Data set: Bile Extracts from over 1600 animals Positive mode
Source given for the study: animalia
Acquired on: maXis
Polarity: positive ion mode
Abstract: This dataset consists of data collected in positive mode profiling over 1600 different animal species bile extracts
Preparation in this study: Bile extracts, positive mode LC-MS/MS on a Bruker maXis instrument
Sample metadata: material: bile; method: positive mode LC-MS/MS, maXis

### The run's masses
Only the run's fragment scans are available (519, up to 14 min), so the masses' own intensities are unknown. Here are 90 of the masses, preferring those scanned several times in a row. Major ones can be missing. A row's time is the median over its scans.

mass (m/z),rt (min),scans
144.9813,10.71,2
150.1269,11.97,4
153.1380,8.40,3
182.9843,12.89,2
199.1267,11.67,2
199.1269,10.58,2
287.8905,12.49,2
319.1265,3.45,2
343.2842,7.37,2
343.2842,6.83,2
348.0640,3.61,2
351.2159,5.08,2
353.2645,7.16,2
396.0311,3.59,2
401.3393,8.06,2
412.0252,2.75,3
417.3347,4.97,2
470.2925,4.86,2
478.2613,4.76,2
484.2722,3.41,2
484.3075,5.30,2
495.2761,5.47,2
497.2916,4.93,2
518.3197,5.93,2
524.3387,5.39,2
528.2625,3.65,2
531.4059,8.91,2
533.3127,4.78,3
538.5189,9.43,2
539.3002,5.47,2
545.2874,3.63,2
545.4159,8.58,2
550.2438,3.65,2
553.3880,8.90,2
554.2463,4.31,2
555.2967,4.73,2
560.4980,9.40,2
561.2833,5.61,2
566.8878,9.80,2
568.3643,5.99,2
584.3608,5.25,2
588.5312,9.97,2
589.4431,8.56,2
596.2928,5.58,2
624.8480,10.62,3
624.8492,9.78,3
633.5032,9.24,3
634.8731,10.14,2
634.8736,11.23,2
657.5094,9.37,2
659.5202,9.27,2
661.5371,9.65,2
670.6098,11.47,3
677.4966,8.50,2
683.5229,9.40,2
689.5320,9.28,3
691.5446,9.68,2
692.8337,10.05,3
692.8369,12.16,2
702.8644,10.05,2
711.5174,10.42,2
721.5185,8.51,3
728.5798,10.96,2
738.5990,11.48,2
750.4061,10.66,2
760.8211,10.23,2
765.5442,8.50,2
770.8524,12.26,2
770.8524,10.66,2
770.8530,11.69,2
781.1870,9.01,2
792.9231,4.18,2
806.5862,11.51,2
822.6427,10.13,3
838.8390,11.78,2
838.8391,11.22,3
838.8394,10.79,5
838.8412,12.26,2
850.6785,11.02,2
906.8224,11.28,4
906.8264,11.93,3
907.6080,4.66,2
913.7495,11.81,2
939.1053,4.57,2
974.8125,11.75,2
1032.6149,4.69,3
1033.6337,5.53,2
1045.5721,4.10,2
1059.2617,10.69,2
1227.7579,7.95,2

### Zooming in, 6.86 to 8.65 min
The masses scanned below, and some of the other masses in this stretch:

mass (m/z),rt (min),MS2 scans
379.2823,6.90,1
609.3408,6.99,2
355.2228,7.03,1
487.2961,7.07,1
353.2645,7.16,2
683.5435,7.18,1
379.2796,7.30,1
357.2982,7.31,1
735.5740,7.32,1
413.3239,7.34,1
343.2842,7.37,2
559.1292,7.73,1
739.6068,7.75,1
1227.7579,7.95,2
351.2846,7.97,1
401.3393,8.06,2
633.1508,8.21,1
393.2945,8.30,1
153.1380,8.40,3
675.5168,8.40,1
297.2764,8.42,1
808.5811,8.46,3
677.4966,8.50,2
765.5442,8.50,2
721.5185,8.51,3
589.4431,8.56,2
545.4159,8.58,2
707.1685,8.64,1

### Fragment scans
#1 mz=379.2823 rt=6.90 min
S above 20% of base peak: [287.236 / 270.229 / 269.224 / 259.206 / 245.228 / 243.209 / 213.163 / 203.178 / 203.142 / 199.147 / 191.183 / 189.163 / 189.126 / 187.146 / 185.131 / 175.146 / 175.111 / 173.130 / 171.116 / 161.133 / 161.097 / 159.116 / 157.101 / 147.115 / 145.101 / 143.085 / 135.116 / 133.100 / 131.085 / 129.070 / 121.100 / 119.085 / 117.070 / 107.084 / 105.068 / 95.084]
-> Ion formula probably C21H40NaO4+. This ion alone may not settle the call.
Peaks:
- 117.070 = C9H9+
- 119.085 = C9H11+
- 121.100 = C9H13+
- 129.070 = C10H9+
- 131.085 = C10H11+
- 135.116 = C10H15+
- 143.085 = C11H11+
- 145.101 = C11H13+
- 157.101 = C12H13+
- 161.097 = C11H13O+
- 161.133 = C12H17+
- 171.116 = C13H15+
- 189.163 = C14H21+
- 245.228 = C18H29+

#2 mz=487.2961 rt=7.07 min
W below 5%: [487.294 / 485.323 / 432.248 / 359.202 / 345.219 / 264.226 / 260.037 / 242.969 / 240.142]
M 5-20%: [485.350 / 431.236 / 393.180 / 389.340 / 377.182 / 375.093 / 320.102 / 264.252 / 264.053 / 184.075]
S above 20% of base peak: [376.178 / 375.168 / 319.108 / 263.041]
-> Tentatively CC(C)(C)c1cc2c(c(C(C)(C)C)c1)OP(=O)(O)Oc1c(cc(C(C)(C)C)cc1C(C)(C)C)C2 (C29H43O4P, [M+H]+). A better scan would help confirm this.
Peaks:
- 319.108 = C17H20O4P+
- 345.219 = C18H34O4P+
- 375.168 = C21H28O4P+
- 431.236 = C25H36O4P+ (C4H8 lost)
- 487.294 = precursor
Chance of each structure for C29H43O4P [M+H]+:
- 0.53 CC(C)(C)c1cc2c(c(C(C)(C)C)c1)OP(=O)(O)Oc1c(cc(C(C)(C)C)cc1C(C)(C)C)C2
- 0.47 none of these

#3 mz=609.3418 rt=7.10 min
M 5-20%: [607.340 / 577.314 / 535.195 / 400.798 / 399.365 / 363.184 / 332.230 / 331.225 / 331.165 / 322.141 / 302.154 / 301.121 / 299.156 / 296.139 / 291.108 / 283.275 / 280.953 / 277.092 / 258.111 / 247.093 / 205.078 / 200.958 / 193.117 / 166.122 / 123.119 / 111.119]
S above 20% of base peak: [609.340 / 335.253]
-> Ion formula probably C34H50NaO8+. A better scan would help confirm this.
Peaks:
- 247.093 = C12H16NaO4+
- 277.092 = C11H17O8+
- 291.108 = C12H19O8+
- 331.165 = C21H24NaO2+
- 335.253 = C19H36NaO3+
- 399.365 = C28H47O+
- 577.314 = C33H46NaO7+ (CH4O lost)
- 609.340 = precursor

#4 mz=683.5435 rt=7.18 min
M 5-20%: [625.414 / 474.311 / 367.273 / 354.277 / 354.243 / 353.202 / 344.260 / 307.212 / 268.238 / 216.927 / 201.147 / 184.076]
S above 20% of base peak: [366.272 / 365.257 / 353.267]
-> Ion formula probably C38H76NaO8+. A better scan would help confirm this.
Peaks:
- 201.147 = C11H21O3+
- 307.212 = C15H31O6+
- 365.257 = C18H37O7+

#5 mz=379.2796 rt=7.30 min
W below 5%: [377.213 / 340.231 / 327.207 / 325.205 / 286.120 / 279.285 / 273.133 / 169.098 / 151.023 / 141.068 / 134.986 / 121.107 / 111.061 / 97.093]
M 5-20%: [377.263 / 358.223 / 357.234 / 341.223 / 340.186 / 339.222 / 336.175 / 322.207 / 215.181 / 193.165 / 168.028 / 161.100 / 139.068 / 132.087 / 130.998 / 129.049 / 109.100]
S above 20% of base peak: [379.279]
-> Composition C21H40NaO4+; not identified further. This ion alone may not settle the call.

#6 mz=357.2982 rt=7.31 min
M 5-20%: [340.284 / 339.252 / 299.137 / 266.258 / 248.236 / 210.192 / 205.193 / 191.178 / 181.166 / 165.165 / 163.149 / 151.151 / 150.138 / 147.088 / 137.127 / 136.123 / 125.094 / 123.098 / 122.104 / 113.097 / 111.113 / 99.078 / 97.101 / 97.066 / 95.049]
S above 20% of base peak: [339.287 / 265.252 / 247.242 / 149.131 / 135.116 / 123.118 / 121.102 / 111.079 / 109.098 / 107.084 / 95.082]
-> Level 3: C21H40O4 | [M+H]+ | MG 18:1 or isomer.
Peaks:
- 97.066 = C6H9O+
- 97.101 = C7H13+
- 107.084 = C8H11+
- 111.079 = C7H11O+
- 121.102 = C9H13+
- 123.118 = C9H15+
- 125.094 = C8H13O+
- 135.116 = C10H15+
- 149.131 = C11H17+
- 163.149 = C12H19+
- 165.165 = C12H21+
- 191.178 = C14H23+
- 247.242 = C18H31+
- 265.252 = C18H33O+ (C3H8O3 lost)
- 339.287 = C21H39O3+ (H2O lost)

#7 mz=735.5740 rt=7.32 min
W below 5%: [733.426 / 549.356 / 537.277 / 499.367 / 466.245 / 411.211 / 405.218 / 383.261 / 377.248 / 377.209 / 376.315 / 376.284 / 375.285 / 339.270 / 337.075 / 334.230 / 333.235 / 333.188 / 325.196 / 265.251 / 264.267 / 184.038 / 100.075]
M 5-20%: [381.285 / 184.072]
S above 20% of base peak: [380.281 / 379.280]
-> Appears at about the same time as scan 6, and together they fit one molecule, C21H40O4, as [M+H]+ there and [2M+Na]+ here. That would make the ion C42H80NaO8+.

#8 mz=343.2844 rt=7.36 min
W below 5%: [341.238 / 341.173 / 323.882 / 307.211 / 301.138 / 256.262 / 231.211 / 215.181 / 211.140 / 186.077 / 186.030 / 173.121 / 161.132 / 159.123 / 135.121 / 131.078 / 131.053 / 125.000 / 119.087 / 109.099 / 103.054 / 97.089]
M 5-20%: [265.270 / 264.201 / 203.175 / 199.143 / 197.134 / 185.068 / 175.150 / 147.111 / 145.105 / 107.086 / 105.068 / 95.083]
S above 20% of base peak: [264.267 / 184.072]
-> Low-mass fragments fit 107.086 C8H11+. Formula: undetermined. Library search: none.

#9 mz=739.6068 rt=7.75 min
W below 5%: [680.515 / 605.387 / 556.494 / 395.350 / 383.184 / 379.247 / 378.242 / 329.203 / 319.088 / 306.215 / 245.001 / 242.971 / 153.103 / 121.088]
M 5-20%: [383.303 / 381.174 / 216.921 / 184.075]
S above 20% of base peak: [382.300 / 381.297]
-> Ion formula probably C42H84NaO8+. A better scan would help confirm this.

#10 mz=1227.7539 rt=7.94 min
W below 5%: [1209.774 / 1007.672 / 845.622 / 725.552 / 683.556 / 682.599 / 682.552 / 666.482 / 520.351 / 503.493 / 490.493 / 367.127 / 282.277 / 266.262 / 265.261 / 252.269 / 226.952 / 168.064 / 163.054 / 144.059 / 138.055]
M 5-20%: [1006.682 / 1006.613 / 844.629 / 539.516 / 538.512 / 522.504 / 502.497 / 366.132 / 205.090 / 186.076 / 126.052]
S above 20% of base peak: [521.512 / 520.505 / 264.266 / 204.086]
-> Tentatively CCCCCCCCCCCCCC=CC(O)C(COC1OC(CO)C(OC2OC(COC3OC(CO)C(O)C(O)C3NC(C)=O)C(O)C(OC3OC(CO)C(O)C(O)C3O)C2O)C(O)C1O)NC(=O)CCCCCCCCCCCCCCC or a related isomer (C60H110N2O23, [M+H]+).
Peaks:
- 138.055 = C7H8NO2+
- 186.076 = C8H12NO4+
- 204.086 = C8H14NO5+
- 264.266 = C18H34N+
- 265.261 = C17H33N2+
- 282.277 = C18H36NO+
- 366.132 = C21H20NO5+
- 502.497 = C34H64NO+
- 503.493 = C33H63N2O+
- 844.629 = C43H90NO14+
- 1006.613 = C47H92NO21+
- 1006.682 = C49H100NO19+

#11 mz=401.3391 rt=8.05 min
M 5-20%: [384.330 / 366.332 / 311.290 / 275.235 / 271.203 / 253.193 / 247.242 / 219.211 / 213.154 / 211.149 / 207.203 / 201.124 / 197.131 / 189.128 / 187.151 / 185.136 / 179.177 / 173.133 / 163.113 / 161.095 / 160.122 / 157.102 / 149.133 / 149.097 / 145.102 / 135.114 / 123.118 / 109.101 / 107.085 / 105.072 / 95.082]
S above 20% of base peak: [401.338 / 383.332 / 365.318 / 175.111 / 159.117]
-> C27H45O2+; most likely C27H44O2 as [M+H]+. No structure assigned.
Peaks:
- 107.085 = C8H11+
- 109.101 = C8H13+
- 145.102 = C11H13+
- 149.097 = C10H13O+
- 149.133 = C11H17+
- 157.102 = C12H13+
- 159.117 = C12H15+
- 161.095 = C11H13O+
- 163.113 = C11H15O+
- 173.133 = C13H17+
- 175.111 = C12H15O+
- 189.128 = C13H17O+
- 197.131 = C15H17+
- 211.149 = C16H19+
- 219.211 = C16H27+
- 247.242 = C18H31+
- 271.203 = C19H27O+
- 275.235 = C19H31O+
- 365.318 = C27H41+ (2 H2O lost)
- 383.332 = C27H43O+ (H2O lost)
- 401.338 = precursor
Chance of each structure for C27H44O2 [M+H]+:
- 0.24 7-Oxocholesterol, CC(C)CCCC(C)C1CCC2C3C(=O)C=C4CC(O)CCC4(C)C3CCC12C
- 0.09 Cholesta-5,7-diene-1,3-diol, CC(C)CCCC(C)C1CCC2C3=CC=C4CC(O)CC(O)C4(C)C3CCC21C
- 0.08 7-Dehydrocholesterol 5,6-oxide, CC(C)CCCC(C)C1CCC2C3=CC4OC45CC(O)CCC5(C)C3CCC21C
- 0.07 CC(C)CCCC(C)C1CCC2C3CCC45OC4C(=O)CCC5(C)C3CCC12C
- 0.06 CC(C)CCCC(C)C1CCC2C3=C(C(=O)CC21C)C1(C)CC(O)CCC1CC3
- 0.46 none of these

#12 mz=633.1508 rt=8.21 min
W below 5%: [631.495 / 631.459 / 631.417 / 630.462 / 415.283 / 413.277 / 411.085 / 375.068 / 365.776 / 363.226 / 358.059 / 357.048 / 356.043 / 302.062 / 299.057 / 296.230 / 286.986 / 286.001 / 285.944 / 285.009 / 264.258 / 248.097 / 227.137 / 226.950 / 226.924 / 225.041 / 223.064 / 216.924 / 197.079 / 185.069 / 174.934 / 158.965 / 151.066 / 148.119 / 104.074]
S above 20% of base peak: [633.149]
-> Likely siloxane background ion. A better scan would help confirm this.

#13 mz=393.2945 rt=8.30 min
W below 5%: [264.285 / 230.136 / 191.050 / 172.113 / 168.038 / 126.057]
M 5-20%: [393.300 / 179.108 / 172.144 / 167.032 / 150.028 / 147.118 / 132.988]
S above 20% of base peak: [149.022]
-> C22H42NaO4+; most likely C22H42O4 as [M+Na]+. No structure assigned.

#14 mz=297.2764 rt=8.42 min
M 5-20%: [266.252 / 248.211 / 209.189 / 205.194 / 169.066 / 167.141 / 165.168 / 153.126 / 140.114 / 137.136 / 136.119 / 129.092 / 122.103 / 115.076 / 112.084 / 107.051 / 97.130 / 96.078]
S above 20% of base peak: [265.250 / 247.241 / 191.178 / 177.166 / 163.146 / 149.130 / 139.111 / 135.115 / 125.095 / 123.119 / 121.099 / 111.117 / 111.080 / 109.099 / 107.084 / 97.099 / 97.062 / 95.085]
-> Composition C19H37O2+; not identified further. Class: Fatty Acyls.
Peaks:
- 95.085 = C7H11+
- 107.084 = C8H11+
- 109.099 = C8H13+
- 111.080 = C7H11O+
- 111.117 = C8H15+
- 115.076 = C6H11O2+
- 125.095 = C8H13O+
- 129.092 = C7H13O2+
- 139.111 = C9H15O+
- 153.126 = C10H17O+
- 163.146 = C12H19+
- 167.141 = C11H19O+
- 209.189 = C14H25O+ (C5H12O lost)
- 247.241 = C18H31+
- 265.250 = C18H33O+ (CH4O lost)

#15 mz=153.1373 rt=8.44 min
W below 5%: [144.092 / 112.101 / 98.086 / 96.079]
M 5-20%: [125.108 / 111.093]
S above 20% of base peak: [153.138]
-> Neutral formula C9H16N2 ([M+H]+); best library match 1,8-Diazabicyclo[5.4.0]undec-7-ene, SMILES C1CCC2=NCCCN2CC1. Regioisomers cannot be ruled out by MS2.
Peaks:
- 96.079 = C6H10N+ (C3H7N lost)
- 111.093 = C6H11N2+ (C3H6 lost)
- 125.108 = C7H13N2+ (C2H4 lost)
- 153.138 = precursor

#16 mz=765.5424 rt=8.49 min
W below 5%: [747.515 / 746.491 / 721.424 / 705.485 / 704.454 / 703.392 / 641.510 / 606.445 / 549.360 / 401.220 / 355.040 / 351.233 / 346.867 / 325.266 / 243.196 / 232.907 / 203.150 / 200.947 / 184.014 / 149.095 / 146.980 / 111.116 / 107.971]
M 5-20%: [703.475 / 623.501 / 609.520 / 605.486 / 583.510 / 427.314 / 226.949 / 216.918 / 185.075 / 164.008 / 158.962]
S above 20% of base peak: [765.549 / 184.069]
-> Ion formula probably C43H78N2O7P+. A better scan would help confirm this.

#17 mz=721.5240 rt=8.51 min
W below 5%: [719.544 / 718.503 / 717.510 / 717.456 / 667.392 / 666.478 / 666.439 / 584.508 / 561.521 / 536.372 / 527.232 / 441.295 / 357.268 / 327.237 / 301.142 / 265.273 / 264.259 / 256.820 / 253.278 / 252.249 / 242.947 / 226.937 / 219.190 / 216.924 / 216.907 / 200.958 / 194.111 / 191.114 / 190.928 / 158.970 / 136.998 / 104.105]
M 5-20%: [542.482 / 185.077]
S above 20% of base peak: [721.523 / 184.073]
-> Tentatively the lipid SM 36:6;O2 (C41H73N2O6P, [M+H]+).
Peaks:
- 184.073 = C5H15NO4P+
- 327.237 = C14H36N2O4P+
- 666.478 = C38H69NO6P+ (C3H5N lost)
- 721.523 = precursor

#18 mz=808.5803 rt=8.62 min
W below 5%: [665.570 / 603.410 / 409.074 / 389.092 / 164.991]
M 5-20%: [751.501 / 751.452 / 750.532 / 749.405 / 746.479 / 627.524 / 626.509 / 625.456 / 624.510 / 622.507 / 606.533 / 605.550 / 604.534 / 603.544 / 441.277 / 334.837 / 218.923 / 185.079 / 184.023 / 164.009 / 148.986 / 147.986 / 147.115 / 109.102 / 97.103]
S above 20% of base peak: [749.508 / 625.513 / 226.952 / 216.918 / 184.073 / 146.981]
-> Likely the lipid PC 38:5 (C46H82NO8P, [M+H]+).
Peaks:
- 97.103 = C7H13+
- 109.102 = C8H13+
- 147.115 = C11H15+
- 164.009 = C4H7NO4P+
- 184.023 = C7H6NO5+
- 605.550 = C39H73O4+
- 625.456 = C36H66O6P+
- 749.508 = C43H74O8P+ (C3H9N lost)

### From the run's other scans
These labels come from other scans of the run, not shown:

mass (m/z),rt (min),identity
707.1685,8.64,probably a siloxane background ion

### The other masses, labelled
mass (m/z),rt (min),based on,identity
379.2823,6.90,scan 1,tentatively C21H40NaO4+
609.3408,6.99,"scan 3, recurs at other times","tentatively C34H50NaO8+ (perhaps background, or a peak's tail)"
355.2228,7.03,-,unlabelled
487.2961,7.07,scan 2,"tentatively CC(C)(C)c1cc2c(c(C(C)(C)C)c1)OP(=O)(O)Oc1c(cc(C(C)(C)C)cc1C(C)(C)C)C2, C29H43O4P [M+H]+, usually a lab contaminant"
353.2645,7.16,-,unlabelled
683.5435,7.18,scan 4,tentatively C38H76NaO8+
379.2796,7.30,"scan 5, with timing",probably [M+Na]+ of the molecule that gives 357.2982 (tentatively MG 18:1 or an isomer)
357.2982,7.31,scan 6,"tentatively MG 18:1 or an isomer, C21H40O4 [M+H]+"
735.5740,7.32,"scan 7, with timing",probably [2M+Na]+ of the molecule that gives 357.2982 (tentatively MG 18:1 or an isomer)
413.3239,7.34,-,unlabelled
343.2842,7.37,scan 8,unlabelled
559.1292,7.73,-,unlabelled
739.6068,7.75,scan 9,tentatively C42H84NaO8+
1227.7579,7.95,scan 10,"tentatively CCCCCCCCCCCCCC=CC(O)C(COC1OC(CO)C(OC2OC(COC3OC(CO)C(O)C(O)C3NC(C)=O)C(O)C(OC3OC(CO)C(O)C(O)C3O)C2O)C(O)C1O)NC(=O)CCCCCCCCCCCCCCC or an isomer, C60H110N2O23 [M+H]+"
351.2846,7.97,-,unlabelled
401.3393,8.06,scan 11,probably C27H44O2 [M+H]+
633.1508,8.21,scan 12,probably a siloxane background ion
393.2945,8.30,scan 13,probably C22H42O4 [M+Na]+
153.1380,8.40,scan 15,"putatively 1,8-Diazabicyclo[5.4.0]undec-7-ene, C9H16N2 [M+H]+, usually a lab contaminant"
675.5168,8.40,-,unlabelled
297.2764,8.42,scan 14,C19H37O2+
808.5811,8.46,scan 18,"likely PC 38:5, C46H82NO8P [M+H]+"
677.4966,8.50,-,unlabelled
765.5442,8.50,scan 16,tentatively C43H78N2O7P+
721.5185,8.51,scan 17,"tentatively SM 36:6;O2, C41H73N2O6P [M+H]+"
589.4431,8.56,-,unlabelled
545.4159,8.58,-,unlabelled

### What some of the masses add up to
- At 7.31 min, 3 masses probably come from one molecule, tentatively MG 18:1 or an isomer (C21H40O4): 357.2982 [M+H]+, 379.2796 [M+Na]+ and 735.5740 [2M+Na]+.